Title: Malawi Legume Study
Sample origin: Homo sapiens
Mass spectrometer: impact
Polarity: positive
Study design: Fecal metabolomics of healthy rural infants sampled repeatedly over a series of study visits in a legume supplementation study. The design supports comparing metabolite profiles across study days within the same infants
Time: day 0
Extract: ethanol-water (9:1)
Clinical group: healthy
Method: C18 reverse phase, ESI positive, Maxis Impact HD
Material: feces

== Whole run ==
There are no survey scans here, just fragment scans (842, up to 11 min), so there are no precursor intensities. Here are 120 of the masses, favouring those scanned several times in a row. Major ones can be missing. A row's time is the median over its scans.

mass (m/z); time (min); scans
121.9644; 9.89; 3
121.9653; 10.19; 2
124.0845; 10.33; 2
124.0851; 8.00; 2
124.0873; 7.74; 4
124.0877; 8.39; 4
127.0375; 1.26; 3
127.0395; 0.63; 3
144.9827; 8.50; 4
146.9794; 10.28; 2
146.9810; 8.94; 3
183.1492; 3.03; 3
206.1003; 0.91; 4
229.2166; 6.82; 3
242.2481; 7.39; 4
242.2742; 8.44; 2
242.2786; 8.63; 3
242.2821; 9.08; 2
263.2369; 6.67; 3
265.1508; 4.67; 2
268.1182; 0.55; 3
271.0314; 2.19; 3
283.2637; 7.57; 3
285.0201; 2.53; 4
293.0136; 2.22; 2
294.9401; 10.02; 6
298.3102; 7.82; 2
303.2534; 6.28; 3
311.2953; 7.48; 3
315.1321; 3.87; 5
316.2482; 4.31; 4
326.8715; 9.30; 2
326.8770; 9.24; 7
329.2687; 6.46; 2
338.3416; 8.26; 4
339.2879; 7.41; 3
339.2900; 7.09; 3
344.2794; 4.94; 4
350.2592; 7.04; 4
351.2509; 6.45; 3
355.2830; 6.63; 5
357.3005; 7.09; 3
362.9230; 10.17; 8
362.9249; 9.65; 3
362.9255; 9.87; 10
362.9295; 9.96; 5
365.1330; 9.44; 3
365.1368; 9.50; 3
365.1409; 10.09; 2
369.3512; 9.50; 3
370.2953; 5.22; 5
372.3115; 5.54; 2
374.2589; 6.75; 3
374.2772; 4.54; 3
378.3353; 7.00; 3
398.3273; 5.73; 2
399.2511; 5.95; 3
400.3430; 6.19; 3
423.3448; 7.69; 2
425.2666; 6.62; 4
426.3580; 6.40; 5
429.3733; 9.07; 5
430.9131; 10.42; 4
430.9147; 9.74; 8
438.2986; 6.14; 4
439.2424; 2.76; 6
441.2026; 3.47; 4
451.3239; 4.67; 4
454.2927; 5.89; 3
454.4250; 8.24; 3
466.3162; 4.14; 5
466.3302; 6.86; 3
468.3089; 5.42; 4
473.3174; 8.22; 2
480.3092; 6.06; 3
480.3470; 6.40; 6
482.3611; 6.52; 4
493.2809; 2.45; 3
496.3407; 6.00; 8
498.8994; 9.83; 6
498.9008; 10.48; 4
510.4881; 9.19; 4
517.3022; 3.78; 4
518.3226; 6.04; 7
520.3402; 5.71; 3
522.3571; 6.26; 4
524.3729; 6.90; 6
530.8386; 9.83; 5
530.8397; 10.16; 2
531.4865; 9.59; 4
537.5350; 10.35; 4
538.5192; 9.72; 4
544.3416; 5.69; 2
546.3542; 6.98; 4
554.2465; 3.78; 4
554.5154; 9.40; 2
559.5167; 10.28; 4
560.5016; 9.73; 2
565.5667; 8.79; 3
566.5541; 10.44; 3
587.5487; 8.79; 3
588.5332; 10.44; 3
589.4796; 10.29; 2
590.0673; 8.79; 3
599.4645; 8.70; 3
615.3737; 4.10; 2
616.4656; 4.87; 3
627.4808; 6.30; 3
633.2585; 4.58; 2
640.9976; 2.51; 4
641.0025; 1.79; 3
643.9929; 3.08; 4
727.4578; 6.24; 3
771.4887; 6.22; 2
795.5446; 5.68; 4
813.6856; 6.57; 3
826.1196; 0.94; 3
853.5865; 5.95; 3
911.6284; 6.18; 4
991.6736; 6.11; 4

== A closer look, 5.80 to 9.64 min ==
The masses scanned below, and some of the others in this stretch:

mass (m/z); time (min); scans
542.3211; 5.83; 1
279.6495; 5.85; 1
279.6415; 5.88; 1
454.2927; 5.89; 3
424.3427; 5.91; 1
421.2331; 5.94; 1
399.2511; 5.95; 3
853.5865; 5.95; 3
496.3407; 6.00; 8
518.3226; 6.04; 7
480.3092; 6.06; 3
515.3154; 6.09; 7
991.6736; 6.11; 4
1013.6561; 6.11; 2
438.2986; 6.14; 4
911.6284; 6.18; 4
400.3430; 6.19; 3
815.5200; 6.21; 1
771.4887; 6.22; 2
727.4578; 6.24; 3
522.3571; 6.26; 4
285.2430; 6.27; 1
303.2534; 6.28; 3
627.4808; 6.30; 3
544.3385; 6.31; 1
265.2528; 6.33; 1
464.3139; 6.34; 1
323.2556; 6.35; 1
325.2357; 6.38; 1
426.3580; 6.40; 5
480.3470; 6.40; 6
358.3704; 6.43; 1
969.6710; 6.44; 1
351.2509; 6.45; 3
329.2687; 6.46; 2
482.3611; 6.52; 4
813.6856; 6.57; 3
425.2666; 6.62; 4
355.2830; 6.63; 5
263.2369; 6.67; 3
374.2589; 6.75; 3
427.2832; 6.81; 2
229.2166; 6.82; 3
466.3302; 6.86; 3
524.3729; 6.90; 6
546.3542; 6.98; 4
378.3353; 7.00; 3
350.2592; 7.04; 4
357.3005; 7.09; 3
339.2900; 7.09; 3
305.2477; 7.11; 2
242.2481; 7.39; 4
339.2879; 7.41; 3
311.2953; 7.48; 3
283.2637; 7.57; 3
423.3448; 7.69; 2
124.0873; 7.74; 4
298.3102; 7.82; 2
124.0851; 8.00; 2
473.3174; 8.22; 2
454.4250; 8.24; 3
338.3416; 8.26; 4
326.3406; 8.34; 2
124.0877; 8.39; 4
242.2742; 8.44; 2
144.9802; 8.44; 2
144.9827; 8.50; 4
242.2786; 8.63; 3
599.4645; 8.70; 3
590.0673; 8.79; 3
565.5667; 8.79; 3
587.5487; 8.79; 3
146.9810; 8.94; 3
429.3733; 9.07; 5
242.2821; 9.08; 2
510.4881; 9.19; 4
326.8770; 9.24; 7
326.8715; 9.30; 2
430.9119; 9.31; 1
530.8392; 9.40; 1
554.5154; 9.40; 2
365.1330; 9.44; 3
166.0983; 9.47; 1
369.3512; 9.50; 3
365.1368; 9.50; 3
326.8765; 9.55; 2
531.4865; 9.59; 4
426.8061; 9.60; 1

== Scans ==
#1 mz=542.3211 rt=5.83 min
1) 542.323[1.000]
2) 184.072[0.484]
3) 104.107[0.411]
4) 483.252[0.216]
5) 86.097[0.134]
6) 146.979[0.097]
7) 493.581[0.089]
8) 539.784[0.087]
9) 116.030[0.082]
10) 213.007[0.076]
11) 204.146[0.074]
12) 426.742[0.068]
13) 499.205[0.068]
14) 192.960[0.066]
Composition C26H50NNaO7P+; not identified further. This ion alone may not settle the call.

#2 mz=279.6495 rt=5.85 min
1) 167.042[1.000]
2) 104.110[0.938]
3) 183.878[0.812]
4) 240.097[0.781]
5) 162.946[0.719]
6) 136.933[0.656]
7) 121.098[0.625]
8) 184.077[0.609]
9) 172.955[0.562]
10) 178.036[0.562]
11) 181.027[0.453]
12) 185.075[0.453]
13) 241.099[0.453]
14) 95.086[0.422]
Formula: undetermined. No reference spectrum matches.

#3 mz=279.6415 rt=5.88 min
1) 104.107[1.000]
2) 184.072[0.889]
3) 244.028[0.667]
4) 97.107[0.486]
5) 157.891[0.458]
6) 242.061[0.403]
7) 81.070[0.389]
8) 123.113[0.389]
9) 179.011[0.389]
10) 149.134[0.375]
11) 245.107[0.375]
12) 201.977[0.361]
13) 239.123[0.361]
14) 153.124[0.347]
Formula: undetermined. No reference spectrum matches.

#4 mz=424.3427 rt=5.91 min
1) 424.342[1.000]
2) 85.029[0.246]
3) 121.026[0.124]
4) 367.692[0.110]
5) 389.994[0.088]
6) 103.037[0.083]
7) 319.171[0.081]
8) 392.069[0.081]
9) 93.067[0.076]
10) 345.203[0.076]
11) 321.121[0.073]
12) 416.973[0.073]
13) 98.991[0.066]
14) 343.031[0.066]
Tentative composition C25H46NO4+. This scan alone may not settle the call.

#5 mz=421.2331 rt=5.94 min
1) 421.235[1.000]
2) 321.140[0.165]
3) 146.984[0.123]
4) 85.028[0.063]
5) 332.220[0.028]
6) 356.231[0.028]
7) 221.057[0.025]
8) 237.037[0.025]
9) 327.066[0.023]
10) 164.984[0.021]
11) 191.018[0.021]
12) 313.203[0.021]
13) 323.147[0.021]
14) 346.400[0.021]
Composition C18H39NaO7P+; not identified further.

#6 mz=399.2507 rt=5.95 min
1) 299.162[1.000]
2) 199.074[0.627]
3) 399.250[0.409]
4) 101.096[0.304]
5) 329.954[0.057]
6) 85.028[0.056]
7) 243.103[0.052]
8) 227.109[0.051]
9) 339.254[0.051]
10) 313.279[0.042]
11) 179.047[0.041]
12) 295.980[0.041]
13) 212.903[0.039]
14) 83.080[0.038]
Likely Tri(butoxyethyl)phosphate, CCCCOCCOP(=O)(OCCOCCCC)OCCOCCCC (C18H39O7P, [M+H]+).
Possible structures for C18H39O7P [M+H]+ (probability):
  Tri(butoxyethyl)phosphate, CCCCOCCOP(=O)(OCCOCCCC)OCCOCCCC: 90%
  none of these: 10%
Peak formulas, by exact mass:
  299.162 C12H28O6P+ (*OP(=O)(OCCOCCCC)OCCOCCCC)
  179.047 C6H12O4P+
  101.096 C6H13O+ (*CCOCCCC)
  85.028 C4H5O2+

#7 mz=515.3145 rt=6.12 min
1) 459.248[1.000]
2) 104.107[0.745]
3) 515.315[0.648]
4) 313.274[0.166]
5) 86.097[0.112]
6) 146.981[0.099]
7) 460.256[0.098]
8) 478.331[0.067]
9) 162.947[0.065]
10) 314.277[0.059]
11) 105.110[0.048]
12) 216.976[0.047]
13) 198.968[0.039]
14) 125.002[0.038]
By mass alone: 104.107 C5H14NO+, 86.097 C5H12N+. Formula: undetermined. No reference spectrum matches.

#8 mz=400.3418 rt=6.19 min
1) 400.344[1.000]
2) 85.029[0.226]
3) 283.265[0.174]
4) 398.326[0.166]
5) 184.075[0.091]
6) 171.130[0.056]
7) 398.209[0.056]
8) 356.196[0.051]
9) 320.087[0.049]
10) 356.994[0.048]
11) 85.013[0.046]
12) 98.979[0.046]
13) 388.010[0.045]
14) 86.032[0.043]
By mass alone: 85.029 C4H5O2+. Ranked ion formulas (unconfirmed): C23H46NO4+, score 0.31. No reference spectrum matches.

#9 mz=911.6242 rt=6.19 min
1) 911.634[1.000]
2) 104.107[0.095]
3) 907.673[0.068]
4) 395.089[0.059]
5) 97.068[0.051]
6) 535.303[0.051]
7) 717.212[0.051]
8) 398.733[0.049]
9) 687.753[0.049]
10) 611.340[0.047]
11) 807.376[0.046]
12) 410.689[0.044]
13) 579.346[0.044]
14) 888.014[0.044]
Tentative composition C45H92NaO16+. This ion alone may not settle the call.

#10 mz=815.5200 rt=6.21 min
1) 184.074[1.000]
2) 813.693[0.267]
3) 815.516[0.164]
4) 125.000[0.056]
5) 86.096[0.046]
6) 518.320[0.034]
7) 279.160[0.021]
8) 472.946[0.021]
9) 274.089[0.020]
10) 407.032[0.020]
Tentative composition C42H76N2O11P+.
Peak formulas, by exact mass:
  815.516 C42H76N2O11P+ (precursor)
  184.074 C5H15NO4P+
  125.000 C2H6O4P+
  86.096 C5H12N+

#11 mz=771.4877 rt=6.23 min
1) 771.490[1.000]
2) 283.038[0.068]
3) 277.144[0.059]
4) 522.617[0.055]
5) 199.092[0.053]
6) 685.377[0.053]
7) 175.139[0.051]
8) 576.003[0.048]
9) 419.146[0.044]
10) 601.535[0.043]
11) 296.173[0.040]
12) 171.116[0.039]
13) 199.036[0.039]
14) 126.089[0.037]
Tentative composition C40H72N2O10P+. This scan alone may not settle the call.

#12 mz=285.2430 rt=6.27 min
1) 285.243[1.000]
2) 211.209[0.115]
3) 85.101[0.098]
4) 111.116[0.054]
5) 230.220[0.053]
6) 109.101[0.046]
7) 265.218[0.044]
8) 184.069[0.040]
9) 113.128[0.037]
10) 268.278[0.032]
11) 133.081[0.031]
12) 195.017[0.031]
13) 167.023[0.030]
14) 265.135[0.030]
Ion C17H33O3+, likely [M+H]+ of C17H32O3; structure open.

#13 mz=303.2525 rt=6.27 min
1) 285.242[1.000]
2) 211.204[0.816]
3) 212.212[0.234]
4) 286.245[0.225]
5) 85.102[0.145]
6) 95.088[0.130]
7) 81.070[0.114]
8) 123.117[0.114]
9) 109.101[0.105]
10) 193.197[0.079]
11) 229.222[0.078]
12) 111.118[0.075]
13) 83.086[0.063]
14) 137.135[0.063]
Lipid MG 14:0 (C17H34O4, [M+H]+), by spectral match. The spectrum gives chain length, not branching or attachment site.
Peak formulas, by exact mass:
  285.242 C17H33O3+
  211.204 C14H27O+
  193.197 C14H25+
  123.117 C9H15+
  111.118 C8H15+
  109.101 C8H13+
  85.102 C6H13+
  83.086 C6H11+
  81.070 C6H9+

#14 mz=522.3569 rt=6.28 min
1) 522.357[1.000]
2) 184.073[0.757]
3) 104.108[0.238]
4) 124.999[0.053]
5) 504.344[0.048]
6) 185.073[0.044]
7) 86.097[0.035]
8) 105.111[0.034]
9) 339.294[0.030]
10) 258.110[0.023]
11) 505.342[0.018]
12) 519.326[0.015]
LPC 18:1, C26H52NO7P, [M+H]+; lysophosphatidylcholine by its class-specific fragments.
Peak formulas, by exact mass:
  522.357 C26H53NO7P+ (precursor)
  504.344 C26H51NO6P+
  184.073 C5H15NO4P+
  104.108 C5H14NO+
  86.097 C5H12N+

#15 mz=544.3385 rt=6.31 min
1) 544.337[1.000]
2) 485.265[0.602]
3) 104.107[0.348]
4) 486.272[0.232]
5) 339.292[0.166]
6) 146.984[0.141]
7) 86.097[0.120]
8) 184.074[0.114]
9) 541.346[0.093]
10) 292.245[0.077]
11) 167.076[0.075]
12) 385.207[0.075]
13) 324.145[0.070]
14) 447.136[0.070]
Comes out with scan 14, and together they fit one molecule, C26H52NO7P, as [M+H]+ there and [M+Na]+ here. So this ion is probably C26H52NNaO7P+.
Peak formulas, by exact mass:
  544.337 C26H52NNaO7P+ (precursor)
  485.265 C23H43NaO7P+
  146.984 C4H4O4P+
  104.107 C5H14NO+
  86.097 C5H12N+

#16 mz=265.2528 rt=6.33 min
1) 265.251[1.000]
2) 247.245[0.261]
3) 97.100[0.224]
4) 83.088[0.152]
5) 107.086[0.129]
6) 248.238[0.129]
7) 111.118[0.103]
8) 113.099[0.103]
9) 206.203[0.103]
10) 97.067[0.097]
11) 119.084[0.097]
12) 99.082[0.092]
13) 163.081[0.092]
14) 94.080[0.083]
Composition C18H33O+; not identified further.

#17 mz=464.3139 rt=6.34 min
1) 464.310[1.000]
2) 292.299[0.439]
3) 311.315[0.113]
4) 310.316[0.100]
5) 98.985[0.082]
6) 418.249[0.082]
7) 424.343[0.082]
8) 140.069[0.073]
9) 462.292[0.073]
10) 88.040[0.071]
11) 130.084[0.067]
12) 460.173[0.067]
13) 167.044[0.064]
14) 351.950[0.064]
Composition C23H47NO6P+; not identified further. This scan alone may not settle the call.

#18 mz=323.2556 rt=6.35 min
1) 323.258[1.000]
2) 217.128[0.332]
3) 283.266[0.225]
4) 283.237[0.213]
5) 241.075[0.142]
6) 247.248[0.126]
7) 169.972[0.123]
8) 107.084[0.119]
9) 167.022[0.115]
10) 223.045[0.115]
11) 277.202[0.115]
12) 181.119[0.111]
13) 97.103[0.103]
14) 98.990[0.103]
Tentative composition C20H35O3+. This scan alone may not settle the call.

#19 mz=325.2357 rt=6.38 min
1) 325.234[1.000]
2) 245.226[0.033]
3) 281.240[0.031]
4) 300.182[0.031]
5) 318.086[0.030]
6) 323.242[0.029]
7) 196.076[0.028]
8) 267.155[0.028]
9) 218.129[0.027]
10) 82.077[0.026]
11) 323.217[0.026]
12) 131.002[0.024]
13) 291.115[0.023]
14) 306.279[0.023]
Composition C17H34NaO4+; not identified further. This ion alone may not settle the call.

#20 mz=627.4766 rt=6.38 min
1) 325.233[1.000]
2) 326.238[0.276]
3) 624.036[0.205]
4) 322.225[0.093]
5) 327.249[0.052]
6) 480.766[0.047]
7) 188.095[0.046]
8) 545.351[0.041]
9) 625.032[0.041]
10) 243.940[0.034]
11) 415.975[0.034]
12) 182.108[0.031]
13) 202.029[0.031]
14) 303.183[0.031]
Appears at about the same time as scan 13, and together they fit one molecule, C17H34O4, as [M+H]+ there and [2M+Na]+ here. The ion is then C34H68NaO8+.

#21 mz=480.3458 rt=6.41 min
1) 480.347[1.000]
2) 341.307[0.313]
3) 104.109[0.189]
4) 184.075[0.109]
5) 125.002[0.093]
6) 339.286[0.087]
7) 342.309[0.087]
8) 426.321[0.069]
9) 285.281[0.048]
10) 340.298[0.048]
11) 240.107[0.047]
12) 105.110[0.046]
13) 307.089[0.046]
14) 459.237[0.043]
A weak lead: LPC O-16:1, C24H50NO6P, [M+H]+.

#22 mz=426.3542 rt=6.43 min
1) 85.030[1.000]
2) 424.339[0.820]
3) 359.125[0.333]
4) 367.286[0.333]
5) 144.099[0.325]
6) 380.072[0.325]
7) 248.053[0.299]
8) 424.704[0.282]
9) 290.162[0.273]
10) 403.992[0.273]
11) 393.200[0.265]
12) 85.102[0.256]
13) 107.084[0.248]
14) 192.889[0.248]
By mass alone: 85.102 C6H13+, 85.030 C4H5O2+. Formula: undetermined. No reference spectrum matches.

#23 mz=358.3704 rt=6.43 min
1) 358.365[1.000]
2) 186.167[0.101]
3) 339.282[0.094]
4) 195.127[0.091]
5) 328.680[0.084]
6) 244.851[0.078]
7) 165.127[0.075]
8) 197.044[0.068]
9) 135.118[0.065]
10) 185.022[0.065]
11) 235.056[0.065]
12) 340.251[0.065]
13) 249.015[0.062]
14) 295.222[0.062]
Tentative composition C22H48NO2+. This scan alone may not settle the call.

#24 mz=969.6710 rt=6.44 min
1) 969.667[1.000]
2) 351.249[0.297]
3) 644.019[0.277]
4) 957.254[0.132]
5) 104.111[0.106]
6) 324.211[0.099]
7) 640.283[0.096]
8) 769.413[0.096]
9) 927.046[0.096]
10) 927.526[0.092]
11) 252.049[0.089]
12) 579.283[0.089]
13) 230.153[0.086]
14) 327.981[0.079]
Tentative composition C48H98NaO17+. This ion alone may not settle the call.

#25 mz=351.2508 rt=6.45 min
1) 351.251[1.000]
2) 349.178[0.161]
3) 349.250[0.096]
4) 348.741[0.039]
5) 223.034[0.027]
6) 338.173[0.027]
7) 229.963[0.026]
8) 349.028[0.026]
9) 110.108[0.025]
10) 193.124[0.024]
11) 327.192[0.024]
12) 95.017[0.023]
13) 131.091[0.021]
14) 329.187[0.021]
Composition C19H36NaO4+; not identified further. This ion alone may not settle the call.

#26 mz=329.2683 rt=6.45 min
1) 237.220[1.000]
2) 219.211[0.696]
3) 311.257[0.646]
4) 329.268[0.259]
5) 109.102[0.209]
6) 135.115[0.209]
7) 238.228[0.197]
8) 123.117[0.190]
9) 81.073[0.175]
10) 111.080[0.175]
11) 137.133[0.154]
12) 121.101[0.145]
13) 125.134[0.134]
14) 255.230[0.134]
Probably MG 16:1, C19H36O4, as [M+H]+.
Peak formulas, by exact mass:
  329.268 C19H37O4+ (precursor)
  311.257 C19H35O3+
  237.220 C16H29O+
  219.211 C16H27+
  137.133 C10H17+
  123.117 C9H15+
  121.101 C9H13+
  111.080 C7H11O+
  109.102 C8H13+

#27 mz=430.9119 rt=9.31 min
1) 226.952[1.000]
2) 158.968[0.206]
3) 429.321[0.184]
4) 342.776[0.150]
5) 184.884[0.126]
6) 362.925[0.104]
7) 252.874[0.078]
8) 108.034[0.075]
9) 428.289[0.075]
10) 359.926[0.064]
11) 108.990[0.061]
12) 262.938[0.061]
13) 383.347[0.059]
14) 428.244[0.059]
Likely salt cluster ion. This scan alone may not settle the call.

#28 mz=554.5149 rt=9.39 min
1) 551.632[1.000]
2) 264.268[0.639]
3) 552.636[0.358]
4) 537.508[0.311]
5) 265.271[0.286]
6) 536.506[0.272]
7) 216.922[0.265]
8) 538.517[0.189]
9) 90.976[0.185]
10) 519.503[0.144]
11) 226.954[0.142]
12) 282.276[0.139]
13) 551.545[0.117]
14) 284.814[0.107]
Composition C34H68NO4+; not identified further. Much of the strong signal is not assigned to this ion.

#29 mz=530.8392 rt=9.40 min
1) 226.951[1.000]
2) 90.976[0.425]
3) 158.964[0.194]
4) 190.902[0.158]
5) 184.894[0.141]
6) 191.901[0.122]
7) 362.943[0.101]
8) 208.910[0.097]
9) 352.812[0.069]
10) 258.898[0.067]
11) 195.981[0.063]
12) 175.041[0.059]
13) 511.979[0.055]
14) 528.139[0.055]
Likely inorganic or metal-containing ion. This scan alone may not settle the call.

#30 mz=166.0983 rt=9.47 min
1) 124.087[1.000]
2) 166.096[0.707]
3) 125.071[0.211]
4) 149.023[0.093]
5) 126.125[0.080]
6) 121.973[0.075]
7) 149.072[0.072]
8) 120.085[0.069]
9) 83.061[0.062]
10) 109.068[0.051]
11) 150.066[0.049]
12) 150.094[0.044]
Mass differences fit C2H2O to 124.087. Ranked ion formulas (unconfirmed): C8H12N3O+, score 0.83. Top candidate: [M+H]+ of C8H11N3O. Under C8H12N3O+: assigned product ions: 150.066 C7H8N3O+, 149.072 C8H9N2O+, 125.071 C6H9N2O+, 124.087 C6H10N3+, 83.061 C4H7N2+. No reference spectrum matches.

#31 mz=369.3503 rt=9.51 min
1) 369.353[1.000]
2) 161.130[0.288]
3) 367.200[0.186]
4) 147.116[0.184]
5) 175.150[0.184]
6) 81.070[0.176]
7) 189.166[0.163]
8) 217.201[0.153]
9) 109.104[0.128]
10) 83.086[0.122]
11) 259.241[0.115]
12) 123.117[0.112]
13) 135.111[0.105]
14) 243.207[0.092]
Tentative composition C27H45+.

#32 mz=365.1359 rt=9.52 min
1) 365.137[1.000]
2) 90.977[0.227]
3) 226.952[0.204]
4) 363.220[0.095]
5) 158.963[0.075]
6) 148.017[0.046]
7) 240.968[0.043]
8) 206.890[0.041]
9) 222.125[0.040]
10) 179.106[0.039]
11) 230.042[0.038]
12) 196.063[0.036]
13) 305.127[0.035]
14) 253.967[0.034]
Tentative composition C20H22NaO5+. This scan alone may not settle the call.

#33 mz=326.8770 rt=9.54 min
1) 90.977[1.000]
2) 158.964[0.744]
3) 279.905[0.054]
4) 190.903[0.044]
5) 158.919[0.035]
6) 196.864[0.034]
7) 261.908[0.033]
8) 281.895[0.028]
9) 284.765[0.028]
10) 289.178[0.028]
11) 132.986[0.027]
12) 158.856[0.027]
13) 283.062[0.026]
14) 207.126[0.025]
Likely inorganic or metal-containing ion.

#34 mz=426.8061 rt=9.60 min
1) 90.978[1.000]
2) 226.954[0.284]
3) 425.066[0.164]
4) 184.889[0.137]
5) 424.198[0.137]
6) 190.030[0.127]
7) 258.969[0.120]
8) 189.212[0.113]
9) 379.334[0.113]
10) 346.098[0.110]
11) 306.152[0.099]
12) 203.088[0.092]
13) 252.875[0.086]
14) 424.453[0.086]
Tentative composition C9H6Cl6NaO3S+.
Possible structures for C9H6Cl6O3S [M+Na]+ (probability):
  Endosulfan, O=S1OCC2C(CO1)C1(Cl)C(Cl)=C(Cl)C2(Cl)C1(Cl)Cl: 47%
  none of these: 53%
Peak formulas, by exact mass:
  252.875 C6H2Cl4NaO+
  226.954 C7H5ClNaO3S+
  90.978 C3NaO2+

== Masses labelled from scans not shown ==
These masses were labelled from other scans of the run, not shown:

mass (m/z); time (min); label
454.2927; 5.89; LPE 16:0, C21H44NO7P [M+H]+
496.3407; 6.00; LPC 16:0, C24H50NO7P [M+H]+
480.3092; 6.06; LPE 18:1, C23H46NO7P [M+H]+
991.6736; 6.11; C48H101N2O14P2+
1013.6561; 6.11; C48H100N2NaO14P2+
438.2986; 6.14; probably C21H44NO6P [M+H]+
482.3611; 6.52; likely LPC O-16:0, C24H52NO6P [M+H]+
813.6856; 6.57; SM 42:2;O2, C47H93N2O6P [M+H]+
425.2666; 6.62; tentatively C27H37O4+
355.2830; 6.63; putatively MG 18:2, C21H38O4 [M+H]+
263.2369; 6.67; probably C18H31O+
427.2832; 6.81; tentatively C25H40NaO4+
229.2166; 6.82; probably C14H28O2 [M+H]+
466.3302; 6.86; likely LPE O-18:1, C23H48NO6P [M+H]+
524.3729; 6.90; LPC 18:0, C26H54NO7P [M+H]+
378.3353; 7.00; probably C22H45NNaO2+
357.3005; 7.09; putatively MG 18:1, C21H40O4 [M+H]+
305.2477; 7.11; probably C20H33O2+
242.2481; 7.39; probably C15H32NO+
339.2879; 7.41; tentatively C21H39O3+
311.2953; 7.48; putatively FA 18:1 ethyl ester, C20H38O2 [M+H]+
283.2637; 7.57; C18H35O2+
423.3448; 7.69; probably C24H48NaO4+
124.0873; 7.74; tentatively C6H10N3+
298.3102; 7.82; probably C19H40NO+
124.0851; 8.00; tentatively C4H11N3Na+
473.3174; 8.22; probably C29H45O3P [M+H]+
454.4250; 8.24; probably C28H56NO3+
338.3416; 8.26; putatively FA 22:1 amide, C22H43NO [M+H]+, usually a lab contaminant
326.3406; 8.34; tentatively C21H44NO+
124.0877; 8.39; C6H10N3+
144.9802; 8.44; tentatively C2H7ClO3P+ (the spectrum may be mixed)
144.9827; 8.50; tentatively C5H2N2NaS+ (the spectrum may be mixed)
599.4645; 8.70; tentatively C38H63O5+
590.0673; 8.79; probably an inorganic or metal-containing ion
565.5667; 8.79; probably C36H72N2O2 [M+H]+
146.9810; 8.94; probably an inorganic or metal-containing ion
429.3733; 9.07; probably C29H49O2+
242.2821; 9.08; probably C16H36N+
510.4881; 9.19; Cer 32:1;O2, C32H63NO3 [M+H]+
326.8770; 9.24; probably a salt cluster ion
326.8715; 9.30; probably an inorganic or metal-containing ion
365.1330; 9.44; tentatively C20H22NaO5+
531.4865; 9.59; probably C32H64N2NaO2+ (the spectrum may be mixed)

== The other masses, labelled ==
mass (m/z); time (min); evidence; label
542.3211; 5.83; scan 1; probably C26H50NNaO7P+
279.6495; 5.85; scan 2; unlabelled
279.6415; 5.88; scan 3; unlabelled
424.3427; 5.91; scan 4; tentatively C25H46NO4+
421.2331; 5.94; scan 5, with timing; probably [M+Na]+ of the molecule that gives 399.2511 (likely Tri(butoxyethyl)phosphate), usually a lab contaminant
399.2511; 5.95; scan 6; likely Tri(butoxyethyl)phosphate, C18H39O7P [M+H]+, usually a lab contaminant
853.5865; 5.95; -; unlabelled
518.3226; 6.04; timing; probably [M+Na]+ of the molecule that gives 496.3407 (LPC 16:0)
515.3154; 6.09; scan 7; unlabelled
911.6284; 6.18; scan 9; tentatively C45H92NaO16+
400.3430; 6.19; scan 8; unlabelled
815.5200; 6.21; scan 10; tentatively C42H76N2O11P+
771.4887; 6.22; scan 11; tentatively C40H72N2O10P+
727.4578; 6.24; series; probably an ethoxylated polymer, one of a series with steps of C2H4O
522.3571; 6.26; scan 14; LPC 18:1, C26H52NO7P [M+H]+
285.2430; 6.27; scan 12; probably C17H32O3 [M+H]+
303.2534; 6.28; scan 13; putatively MG 14:0, C17H34O4 [M+H]+
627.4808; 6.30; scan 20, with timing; probably [2M+Na]+ of the molecule that gives 303.2534 (putatively MG 14:0)
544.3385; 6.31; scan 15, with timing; probably [M+Na]+ of the molecule that gives 522.3571 (LPC 18:1)
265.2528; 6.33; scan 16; probably C18H33O+
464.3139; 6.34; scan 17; probably C23H47NO6P+
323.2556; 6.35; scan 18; tentatively C20H35O3+
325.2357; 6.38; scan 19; probably C17H34NaO4+
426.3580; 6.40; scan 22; unlabelled
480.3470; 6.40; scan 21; tentatively LPC O-16:1, C24H50NO6P [M+H]+
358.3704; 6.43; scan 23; tentatively C22H48NO2+
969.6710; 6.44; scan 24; tentatively C48H98NaO17+
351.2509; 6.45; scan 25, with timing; probably [M+Na]+ of the molecule that gives 329.2687 (likely MG 16:1)
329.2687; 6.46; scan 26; likely MG 16:1, C19H36O4 [M+H]+
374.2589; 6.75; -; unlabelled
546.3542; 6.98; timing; probably [M+Na]+ of the molecule that gives 524.3729 (LPC 18:0)
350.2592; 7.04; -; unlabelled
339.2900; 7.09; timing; probably [M+H-H2O]+ of the molecule that gives 357.3005 (putatively MG 18:1)
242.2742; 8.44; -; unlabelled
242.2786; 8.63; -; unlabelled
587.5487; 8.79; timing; probably [M+Na]+ of the molecule that gives 565.5667 (C36H72N2O2)
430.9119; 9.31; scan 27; probably a salt cluster ion
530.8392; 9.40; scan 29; probably an inorganic or metal-containing ion
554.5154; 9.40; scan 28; probably C34H68NO4+ (the spectrum may be mixed)
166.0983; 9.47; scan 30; unlabelled
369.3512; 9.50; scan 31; tentatively C27H45+
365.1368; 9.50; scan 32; tentatively C20H22NaO5+
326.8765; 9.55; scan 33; probably an inorganic or metal-containing ion
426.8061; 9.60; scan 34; tentatively C9H6Cl6NaO3S+

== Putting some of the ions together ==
- At 5.95 min, 2 masses probably come from one molecule, likely Tri(butoxyethyl)phosphate (C18H39O7P), usually a lab contaminant: 399.2511 [M+H]+ and 421.2331 [M+Na]+.
- At 6.00 min, 2 masses probably come from one molecule, LPC 16:0 (C24H50NO7P): 496.3407 [M+H]+ and 518.3226 [M+Na]+.
- At 6.26 min, 2 masses probably come from one molecule, LPC 18:1 (C26H52NO7P): 522.3571 [M+H]+ and 544.3385 [M+Na]+.
- At 6.28 min, 2 masses probably come from one molecule, putatively MG 14:0 (C17H34O4): 303.2534 [M+H]+ and 627.4808 [2M+Na]+.
- At 6.46 min, 2 masses probably come from one molecule, likely MG 16:1 (C19H36O4): 329.2687 [M+H]+ and 351.2509 [M+Na]+.
- At 6.90 min, 2 masses probably come from one molecule, LPC 18:0 (C26H54NO7P): 524.3729 [M+H]+ and 546.3542 [M+Na]+.
- At 7.09 min, 2 masses probably come from one molecule, putatively MG 18:1 (C21H40O4): 357.3005 [M+H]+ and 339.2900 [M+H-H2O]+.
- At 8.79 min, 2 masses probably come from one molecule, C36H72N2O2: 565.5667 [M+H]+ and 587.5487 [M+Na]+.